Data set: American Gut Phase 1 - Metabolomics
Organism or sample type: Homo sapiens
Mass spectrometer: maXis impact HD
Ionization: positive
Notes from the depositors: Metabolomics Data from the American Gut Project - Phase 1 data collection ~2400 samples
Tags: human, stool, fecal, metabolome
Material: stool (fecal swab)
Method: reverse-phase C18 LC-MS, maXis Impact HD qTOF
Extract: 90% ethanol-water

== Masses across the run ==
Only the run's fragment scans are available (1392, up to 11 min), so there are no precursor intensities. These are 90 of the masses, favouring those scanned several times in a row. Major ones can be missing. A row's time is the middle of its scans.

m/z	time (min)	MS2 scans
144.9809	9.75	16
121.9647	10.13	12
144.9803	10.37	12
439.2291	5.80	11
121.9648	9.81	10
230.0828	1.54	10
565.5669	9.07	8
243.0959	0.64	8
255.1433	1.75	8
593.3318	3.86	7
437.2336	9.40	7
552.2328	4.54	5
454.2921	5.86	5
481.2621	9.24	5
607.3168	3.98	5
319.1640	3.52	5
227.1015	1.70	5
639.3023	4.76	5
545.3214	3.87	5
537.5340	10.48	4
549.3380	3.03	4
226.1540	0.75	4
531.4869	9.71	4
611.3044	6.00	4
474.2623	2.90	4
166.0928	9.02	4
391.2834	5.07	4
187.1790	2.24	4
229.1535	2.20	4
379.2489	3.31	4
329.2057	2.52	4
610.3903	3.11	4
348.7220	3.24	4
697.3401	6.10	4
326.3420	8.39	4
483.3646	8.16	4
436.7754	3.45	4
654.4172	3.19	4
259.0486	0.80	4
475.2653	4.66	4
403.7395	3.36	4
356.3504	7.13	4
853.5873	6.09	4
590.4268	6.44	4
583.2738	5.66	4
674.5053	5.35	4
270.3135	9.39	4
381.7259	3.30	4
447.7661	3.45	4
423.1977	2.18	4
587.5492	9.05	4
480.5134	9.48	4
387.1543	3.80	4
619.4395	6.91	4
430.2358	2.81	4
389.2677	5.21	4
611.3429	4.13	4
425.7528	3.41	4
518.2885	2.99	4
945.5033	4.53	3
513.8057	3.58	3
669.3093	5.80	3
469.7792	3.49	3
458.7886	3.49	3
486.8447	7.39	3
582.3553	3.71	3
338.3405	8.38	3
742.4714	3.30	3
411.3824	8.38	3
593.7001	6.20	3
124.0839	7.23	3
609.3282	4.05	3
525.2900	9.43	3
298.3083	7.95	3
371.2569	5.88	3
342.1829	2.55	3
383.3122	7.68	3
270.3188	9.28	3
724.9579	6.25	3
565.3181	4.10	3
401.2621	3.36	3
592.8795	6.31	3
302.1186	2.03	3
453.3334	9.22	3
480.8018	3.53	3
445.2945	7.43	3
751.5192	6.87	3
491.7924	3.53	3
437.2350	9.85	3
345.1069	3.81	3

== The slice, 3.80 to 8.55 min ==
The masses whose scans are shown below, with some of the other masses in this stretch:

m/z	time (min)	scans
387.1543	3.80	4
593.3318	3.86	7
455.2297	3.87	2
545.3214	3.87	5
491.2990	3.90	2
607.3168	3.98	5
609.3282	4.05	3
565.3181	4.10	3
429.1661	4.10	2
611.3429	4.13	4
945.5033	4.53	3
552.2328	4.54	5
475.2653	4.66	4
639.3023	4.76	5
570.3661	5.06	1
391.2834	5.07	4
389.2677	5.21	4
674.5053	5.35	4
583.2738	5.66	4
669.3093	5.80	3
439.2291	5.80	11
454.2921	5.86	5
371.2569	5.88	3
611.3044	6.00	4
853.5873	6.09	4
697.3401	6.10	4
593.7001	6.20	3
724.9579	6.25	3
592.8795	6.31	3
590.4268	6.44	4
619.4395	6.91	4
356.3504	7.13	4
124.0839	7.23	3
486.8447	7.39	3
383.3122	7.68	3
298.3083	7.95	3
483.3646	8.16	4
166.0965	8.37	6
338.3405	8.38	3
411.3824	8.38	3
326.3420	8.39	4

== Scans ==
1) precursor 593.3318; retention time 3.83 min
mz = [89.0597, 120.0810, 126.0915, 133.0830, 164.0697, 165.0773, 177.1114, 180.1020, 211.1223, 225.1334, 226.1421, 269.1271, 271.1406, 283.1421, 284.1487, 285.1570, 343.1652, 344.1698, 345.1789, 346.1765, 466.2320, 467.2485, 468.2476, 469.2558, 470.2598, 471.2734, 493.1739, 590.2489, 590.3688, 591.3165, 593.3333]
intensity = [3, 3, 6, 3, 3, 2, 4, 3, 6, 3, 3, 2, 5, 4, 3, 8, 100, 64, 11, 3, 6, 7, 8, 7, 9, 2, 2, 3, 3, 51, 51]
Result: Ion C33H45N4O6+, likely [M+H]+ of C33H44N4O6; structure open. Estimated probability 0.84. Likely class: Tetrapyrroles and derivatives.
Peak assignments:
593.3333: precursor
469.2558: C28H37O6+
468.2476: C26H34N3O5+
466.2320: C26H32N3O5+
345.1789: C19H25N2O4+
344.1698: C14H24N4O6+•
343.1652: C19H23N2O4+
283.1421: C17H19N2O2+
271.1406: C11H19N4O4+
211.1223: C14H15N2+
126.0915: C7H12NO+
Chance of each structure for C33H44N4O6 [M+H]+:
CCC1=C(C)C(=O)NC1CC1=NC(=Cc2[nH]c(CC3NC(=O)C(CC)C3C)c(C)c2CCC(=O)O)C(CCC(=O)O)=C1C (in silico) (0.12)
CCC=C(C)C(Cc1[nH]c(C=C2N=C(CC3NC(=O)C(C)=C3CC)C(C)=C2CCC(=O)O)c(CCC(=O)O)c1C)NC=O (0.04)
other (0.84)

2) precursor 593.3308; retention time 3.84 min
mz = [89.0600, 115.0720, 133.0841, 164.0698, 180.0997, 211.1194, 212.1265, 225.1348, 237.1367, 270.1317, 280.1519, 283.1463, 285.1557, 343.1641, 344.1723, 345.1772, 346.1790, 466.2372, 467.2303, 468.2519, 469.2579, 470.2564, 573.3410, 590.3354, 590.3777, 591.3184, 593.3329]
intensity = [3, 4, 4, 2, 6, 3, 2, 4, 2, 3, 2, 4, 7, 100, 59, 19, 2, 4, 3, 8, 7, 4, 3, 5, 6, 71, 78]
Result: Ion C33H45N4O6+, likely [M+H]+ of C33H44N4O6; structure open. Estimated probability 0.83.
Peak assignments:
593.3329: precursor
469.2579: C28H37O6+
468.2519: C31H34NO3+
466.2372: C31H32NO3+
344.1723: C19H24N2O4+•
343.1641: C19H23N2O4+
285.1557: C12H21N4O4+
283.1463: C22H19+
Chance of each structure for C33H44N4O6 [M+H]+:
CCC1=C(C)C(=O)NC1CC1=NC(=Cc2[nH]c(CC3NC(=O)C(CC)C3C)c(C)c2CCC(=O)O)C(CCC(=O)O)=C1C (in silico) (0.12)
CCC=C(C)C(Cc1[nH]c(C=C2N=C(CC3NC(=O)C(C)=C3CC)C(C)=C2CCC(=O)O)c(CCC(=O)O)c1C)NC=O (0.04)
other (0.84)

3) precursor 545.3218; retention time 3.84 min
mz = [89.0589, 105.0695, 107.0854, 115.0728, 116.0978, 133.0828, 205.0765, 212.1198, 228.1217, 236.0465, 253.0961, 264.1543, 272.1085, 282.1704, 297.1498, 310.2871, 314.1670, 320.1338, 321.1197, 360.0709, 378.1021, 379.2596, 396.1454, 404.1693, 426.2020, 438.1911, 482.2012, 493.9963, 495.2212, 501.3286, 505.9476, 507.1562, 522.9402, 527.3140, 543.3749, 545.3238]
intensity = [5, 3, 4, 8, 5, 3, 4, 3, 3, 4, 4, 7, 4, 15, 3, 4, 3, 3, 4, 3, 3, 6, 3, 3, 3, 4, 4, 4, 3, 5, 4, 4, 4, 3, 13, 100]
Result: By mass alone: 107.0854 C8H11+, 105.0695 C8H9+, 89.0589 C4H9O2+. Often a marker: 89.0589 (polyethylene glycol unit); isomers are possible. No formula scored well. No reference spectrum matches.

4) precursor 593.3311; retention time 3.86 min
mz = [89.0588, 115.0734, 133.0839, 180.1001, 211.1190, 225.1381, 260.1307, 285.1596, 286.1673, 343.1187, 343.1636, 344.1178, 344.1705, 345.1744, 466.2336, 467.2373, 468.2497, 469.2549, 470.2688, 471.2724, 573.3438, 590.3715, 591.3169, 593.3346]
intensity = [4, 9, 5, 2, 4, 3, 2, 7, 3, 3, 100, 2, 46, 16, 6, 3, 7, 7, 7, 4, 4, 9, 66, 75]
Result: Ion C33H45N4O6+, likely [M+H]+ of C33H44N4O6; structure open. Estimated probability 0.83. Likely class: Tetrapyrroles and derivatives.
Peak assignments:
593.3346: precursor
470.2688: C31H36NO3+
469.2549: C28H37O6+
466.2336: C26H32N3O5+
343.1636: C19H23N2O4+
285.1596: C17H21N2O2+
211.1190: C9H15N4O2+
Chance of each structure for C33H44N4O6 [M+H]+:
CCC1=C(C)C(=O)NC1CC1=NC(=Cc2[nH]c(CC3NC(=O)C(CC)C3C)c(C)c2CCC(=O)O)C(CCC(=O)O)=C1C (in silico) (0.12)
CCC=C(C)C(Cc1[nH]c(C=C2N=C(CC3NC(=O)C(C)=C3CC)C(C)=C2CCC(=O)O)c(CCC(=O)O)c1C)NC=O (0.04)
other (0.84)

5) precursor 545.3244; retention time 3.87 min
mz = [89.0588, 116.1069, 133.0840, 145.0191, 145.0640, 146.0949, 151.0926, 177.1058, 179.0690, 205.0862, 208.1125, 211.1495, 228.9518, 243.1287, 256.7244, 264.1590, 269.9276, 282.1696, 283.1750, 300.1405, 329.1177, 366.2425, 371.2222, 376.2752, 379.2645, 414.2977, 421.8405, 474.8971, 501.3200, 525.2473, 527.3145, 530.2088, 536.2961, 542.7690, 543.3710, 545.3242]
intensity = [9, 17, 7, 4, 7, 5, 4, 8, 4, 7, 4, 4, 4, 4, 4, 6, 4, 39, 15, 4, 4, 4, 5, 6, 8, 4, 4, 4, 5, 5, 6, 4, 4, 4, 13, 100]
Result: Losses from the precursor: H2O to 527.3145. By mass alone: 89.0588 C4H9O2+. Often a marker: 89.0588 (polyethylene glycol unit); isomers are possible. No formula scored well. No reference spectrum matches.

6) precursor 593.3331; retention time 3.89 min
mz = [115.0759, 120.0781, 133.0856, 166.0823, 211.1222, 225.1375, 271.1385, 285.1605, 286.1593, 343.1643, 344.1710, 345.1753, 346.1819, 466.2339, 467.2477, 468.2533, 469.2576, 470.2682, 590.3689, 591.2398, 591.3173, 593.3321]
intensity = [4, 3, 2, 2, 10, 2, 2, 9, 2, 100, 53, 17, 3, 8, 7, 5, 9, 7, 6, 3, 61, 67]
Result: Ion C33H45N4O6+, likely [M+H]+ of C33H44N4O6; structure open. Estimated probability 0.84. Likely class: Tetrapyrroles and derivatives.
Peak assignments:
593.3321: precursor
470.2682: C31H36NO3+
469.2576: C28H37O6+
468.2533: C31H34NO3+
344.1710: C19H24N2O4+•
343.1643: C19H23N2O4+
285.1605: C17H21N2O2+
211.1222: C14H15N2+
Chance of each structure for C33H44N4O6 [M+H]+:
CCC1=C(C)C(=O)NC1CC1=NC(=Cc2[nH]c(CC3NC(=O)C(CC)C3C)c(C)c2CCC(=O)O)C(CCC(=O)O)=C1C (in silico) (0.12)
CCC=C(C)C(Cc1[nH]c(C=C2N=C(CC3NC(=O)C(C)=C3CC)C(C)=C2CCC(=O)O)c(CCC(=O)O)c1C)NC=O (0.04)
other (0.84)

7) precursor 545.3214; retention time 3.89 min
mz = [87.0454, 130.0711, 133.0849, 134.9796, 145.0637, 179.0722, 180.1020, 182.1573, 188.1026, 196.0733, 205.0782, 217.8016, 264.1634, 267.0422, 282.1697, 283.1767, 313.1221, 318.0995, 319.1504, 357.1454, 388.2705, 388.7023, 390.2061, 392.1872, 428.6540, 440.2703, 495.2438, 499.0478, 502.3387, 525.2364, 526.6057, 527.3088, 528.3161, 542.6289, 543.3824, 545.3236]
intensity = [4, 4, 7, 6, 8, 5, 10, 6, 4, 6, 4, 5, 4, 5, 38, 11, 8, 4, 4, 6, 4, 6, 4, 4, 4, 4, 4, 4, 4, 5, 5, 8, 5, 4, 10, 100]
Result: Losses from the precursor: H2O to 527.3088. Candidate ion formulas, none certain: C30H45N2O7+, score 0.37. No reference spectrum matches.

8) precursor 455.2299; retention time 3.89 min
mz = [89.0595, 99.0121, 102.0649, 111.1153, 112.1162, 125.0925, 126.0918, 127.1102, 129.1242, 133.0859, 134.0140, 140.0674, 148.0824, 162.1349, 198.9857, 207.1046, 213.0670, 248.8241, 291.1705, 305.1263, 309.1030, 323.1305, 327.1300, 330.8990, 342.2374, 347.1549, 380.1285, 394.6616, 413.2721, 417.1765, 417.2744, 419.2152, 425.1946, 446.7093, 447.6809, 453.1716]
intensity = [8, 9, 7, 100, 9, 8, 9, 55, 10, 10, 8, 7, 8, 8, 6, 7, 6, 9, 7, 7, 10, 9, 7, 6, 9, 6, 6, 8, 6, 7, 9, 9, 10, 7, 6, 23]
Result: By mass alone: 133.0859 C6H13O3+, 126.0918 C7H12NO+, 89.0595 C4H9O2+. No formula scored well. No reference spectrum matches.

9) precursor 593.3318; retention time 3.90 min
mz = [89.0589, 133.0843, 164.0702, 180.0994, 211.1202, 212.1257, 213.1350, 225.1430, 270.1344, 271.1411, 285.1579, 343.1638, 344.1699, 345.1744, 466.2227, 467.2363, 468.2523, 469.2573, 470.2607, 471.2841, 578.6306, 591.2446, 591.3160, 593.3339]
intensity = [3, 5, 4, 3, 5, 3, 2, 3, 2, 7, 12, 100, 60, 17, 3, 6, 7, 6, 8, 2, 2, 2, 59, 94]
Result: Ion C33H45N4O6+, likely [M+H]+ of C33H44N4O6; structure open. Estimated probability 0.84. Likely class: Tetrapyrroles and derivatives.
Peak assignments:
593.3339: precursor
469.2573: C28H37O6+
468.2523: C31H34NO3+
344.1699: C14H24N4O6+•
343.1638: C19H23N2O4+
285.1579: C17H21N2O2+
164.0702: C9H10NO2+
Chance of each structure for C33H44N4O6 [M+H]+:
CCC1=C(C)C(=O)NC1CC1=NC(=Cc2[nH]c(CC3NC(=O)C(CC)C3C)c(C)c2CCC(=O)O)C(CCC(=O)O)=C1C (in silico) (0.12)
CCC=C(C)C(Cc1[nH]c(C=C2N=C(CC3NC(=O)C(C)=C3CC)C(C)=C2CCC(=O)O)c(CCC(=O)O)c1C)NC=O (0.04)
other (0.84)

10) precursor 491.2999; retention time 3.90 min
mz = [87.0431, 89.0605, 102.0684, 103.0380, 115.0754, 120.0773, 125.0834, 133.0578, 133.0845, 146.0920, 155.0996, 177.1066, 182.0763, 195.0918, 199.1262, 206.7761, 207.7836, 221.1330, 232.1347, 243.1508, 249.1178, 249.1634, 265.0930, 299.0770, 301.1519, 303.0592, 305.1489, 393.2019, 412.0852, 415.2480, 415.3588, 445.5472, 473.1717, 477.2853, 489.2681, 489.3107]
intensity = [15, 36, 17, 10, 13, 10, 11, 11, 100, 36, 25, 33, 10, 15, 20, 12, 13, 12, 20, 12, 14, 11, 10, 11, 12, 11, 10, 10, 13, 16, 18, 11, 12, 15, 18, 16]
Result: By mass alone: 115.0754 C6H11O2+, 103.0380 C4H7O3+, 87.0431 C4H7O2+. No formula scored well. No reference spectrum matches.

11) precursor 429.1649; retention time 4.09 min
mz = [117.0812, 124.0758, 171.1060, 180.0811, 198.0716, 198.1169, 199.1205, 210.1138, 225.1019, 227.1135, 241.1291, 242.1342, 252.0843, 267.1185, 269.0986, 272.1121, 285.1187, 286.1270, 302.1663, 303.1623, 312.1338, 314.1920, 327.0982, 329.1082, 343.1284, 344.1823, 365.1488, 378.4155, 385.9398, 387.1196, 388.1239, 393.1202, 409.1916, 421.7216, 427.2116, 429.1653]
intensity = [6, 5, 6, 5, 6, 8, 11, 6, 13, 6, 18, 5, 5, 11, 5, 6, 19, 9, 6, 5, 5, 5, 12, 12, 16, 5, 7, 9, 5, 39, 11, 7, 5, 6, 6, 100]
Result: Losses from the precursor: CH2O2 + H2O to 365.1488. By mass alone: 124.0758 C7H10NO+. No formula scored well. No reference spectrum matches.

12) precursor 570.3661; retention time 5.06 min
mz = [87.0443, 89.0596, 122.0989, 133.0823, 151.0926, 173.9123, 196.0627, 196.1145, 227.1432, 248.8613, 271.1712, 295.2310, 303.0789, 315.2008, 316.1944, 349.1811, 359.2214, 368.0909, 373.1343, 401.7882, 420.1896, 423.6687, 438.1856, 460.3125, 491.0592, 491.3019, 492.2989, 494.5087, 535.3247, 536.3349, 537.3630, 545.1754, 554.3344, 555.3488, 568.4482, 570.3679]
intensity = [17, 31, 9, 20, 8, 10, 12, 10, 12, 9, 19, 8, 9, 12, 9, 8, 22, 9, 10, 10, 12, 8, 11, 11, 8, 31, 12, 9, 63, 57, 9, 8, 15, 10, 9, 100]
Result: By mass alone: 89.0596 C4H9O2+, 87.0443 C4H7O2+. Often a marker: 89.0596 (polyethylene glycol unit); isomers are possible. No formula scored well. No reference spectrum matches.

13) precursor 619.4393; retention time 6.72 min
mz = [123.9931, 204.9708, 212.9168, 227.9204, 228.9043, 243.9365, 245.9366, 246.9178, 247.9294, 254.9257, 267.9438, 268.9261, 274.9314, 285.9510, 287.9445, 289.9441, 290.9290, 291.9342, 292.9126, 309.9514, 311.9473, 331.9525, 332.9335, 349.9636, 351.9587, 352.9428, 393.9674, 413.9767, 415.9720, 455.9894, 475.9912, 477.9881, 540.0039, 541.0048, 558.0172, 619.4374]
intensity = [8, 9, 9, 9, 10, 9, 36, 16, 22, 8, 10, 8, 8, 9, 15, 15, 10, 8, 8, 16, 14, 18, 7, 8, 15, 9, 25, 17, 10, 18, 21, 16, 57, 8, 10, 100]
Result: Best ion formula, uncertain: C31H64NaO10+. Another ion of the same compound would help confirm this. Much of the strong signal is not assigned to this ion.

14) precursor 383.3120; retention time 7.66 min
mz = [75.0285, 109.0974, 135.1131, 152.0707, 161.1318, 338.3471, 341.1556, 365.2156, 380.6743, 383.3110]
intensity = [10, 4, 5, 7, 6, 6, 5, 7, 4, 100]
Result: Best ion formula, uncertain: C21H44NaO4+. Another ion of the same compound would help confirm this.

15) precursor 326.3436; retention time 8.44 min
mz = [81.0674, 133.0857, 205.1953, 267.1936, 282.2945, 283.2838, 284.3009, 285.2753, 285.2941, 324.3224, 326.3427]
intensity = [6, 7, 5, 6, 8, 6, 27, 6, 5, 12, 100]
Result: Composition C21H44NO+; not identified further. This scan alone may not settle the call.

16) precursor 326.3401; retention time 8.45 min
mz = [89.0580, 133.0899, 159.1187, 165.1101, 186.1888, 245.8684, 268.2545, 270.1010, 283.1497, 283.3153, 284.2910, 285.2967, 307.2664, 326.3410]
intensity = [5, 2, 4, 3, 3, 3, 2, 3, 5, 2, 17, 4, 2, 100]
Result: Best ion formula, uncertain: C21H44NO+. This scan alone may not settle the call.

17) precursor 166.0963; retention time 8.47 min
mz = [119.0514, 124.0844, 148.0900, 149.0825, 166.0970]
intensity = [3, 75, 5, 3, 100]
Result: Best ion formula, uncertain: C8H12N3O+. This scan alone may not settle the call.

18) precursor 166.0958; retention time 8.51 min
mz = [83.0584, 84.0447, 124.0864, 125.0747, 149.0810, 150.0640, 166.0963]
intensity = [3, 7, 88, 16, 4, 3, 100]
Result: Ion C8H12N3O+, likely [M+H]+ of C8H11N3O; structure open. Estimated probability 0.89.
Peak assignments:
166.0963: precursor
124.0864: C6H10N3+
84.0447: C4H6NO+
Chance of each structure for C8H11N3O [M+H]+:
CC(=O)Nc1ccc(C)c(N)n1 (in silico) (0.08)
CC(=O)Nc1cc(C)cc(N)n1 (in silico) (0.04)
CC(=O)Nc1nc(N)ccc1C (in silico) (0.03)
other (0.85)

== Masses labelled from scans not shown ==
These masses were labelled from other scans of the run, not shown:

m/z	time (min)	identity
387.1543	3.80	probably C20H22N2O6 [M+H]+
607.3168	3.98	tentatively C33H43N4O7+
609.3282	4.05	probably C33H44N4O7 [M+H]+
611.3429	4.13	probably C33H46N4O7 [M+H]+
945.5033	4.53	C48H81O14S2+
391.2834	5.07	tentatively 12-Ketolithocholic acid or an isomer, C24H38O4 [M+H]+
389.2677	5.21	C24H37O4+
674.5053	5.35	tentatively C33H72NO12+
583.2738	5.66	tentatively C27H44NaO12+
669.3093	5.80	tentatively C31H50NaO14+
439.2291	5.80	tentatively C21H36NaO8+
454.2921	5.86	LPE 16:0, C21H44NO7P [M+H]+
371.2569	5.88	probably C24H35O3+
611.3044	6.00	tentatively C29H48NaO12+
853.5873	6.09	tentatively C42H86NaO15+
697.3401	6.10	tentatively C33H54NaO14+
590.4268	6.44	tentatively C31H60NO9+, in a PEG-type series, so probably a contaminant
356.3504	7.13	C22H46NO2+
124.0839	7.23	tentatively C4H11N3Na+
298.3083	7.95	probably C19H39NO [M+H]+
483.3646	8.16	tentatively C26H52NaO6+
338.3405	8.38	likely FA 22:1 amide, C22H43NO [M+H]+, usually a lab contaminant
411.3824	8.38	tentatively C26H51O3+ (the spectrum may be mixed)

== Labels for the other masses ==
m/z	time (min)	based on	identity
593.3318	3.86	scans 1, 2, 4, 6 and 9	probably C33H44N4O6 [M+H]+
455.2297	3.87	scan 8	no label
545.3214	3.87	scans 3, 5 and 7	no label
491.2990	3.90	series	probably a PEG-type polymer or detergent, one of a series 44.026 Da apart in neutral mass
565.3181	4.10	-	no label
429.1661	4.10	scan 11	no label
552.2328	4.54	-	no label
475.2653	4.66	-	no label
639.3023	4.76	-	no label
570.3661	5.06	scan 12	no label
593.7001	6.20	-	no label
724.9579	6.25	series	probably a PEG-type polymer or detergent, one of a series 44.026 Da apart in neutral mass
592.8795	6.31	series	probably a PEG-type polymer or detergent, one of a series 44.026 Da apart in neutral mass
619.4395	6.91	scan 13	tentatively C31H64NaO10+ (the spectrum may be mixed)
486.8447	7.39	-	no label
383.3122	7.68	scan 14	tentatively C21H44NaO4+
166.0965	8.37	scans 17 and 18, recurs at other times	probably C8H11N3O [M+H]+ (perhaps background, or a peak's tail)
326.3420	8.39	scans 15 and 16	probably C21H44NO+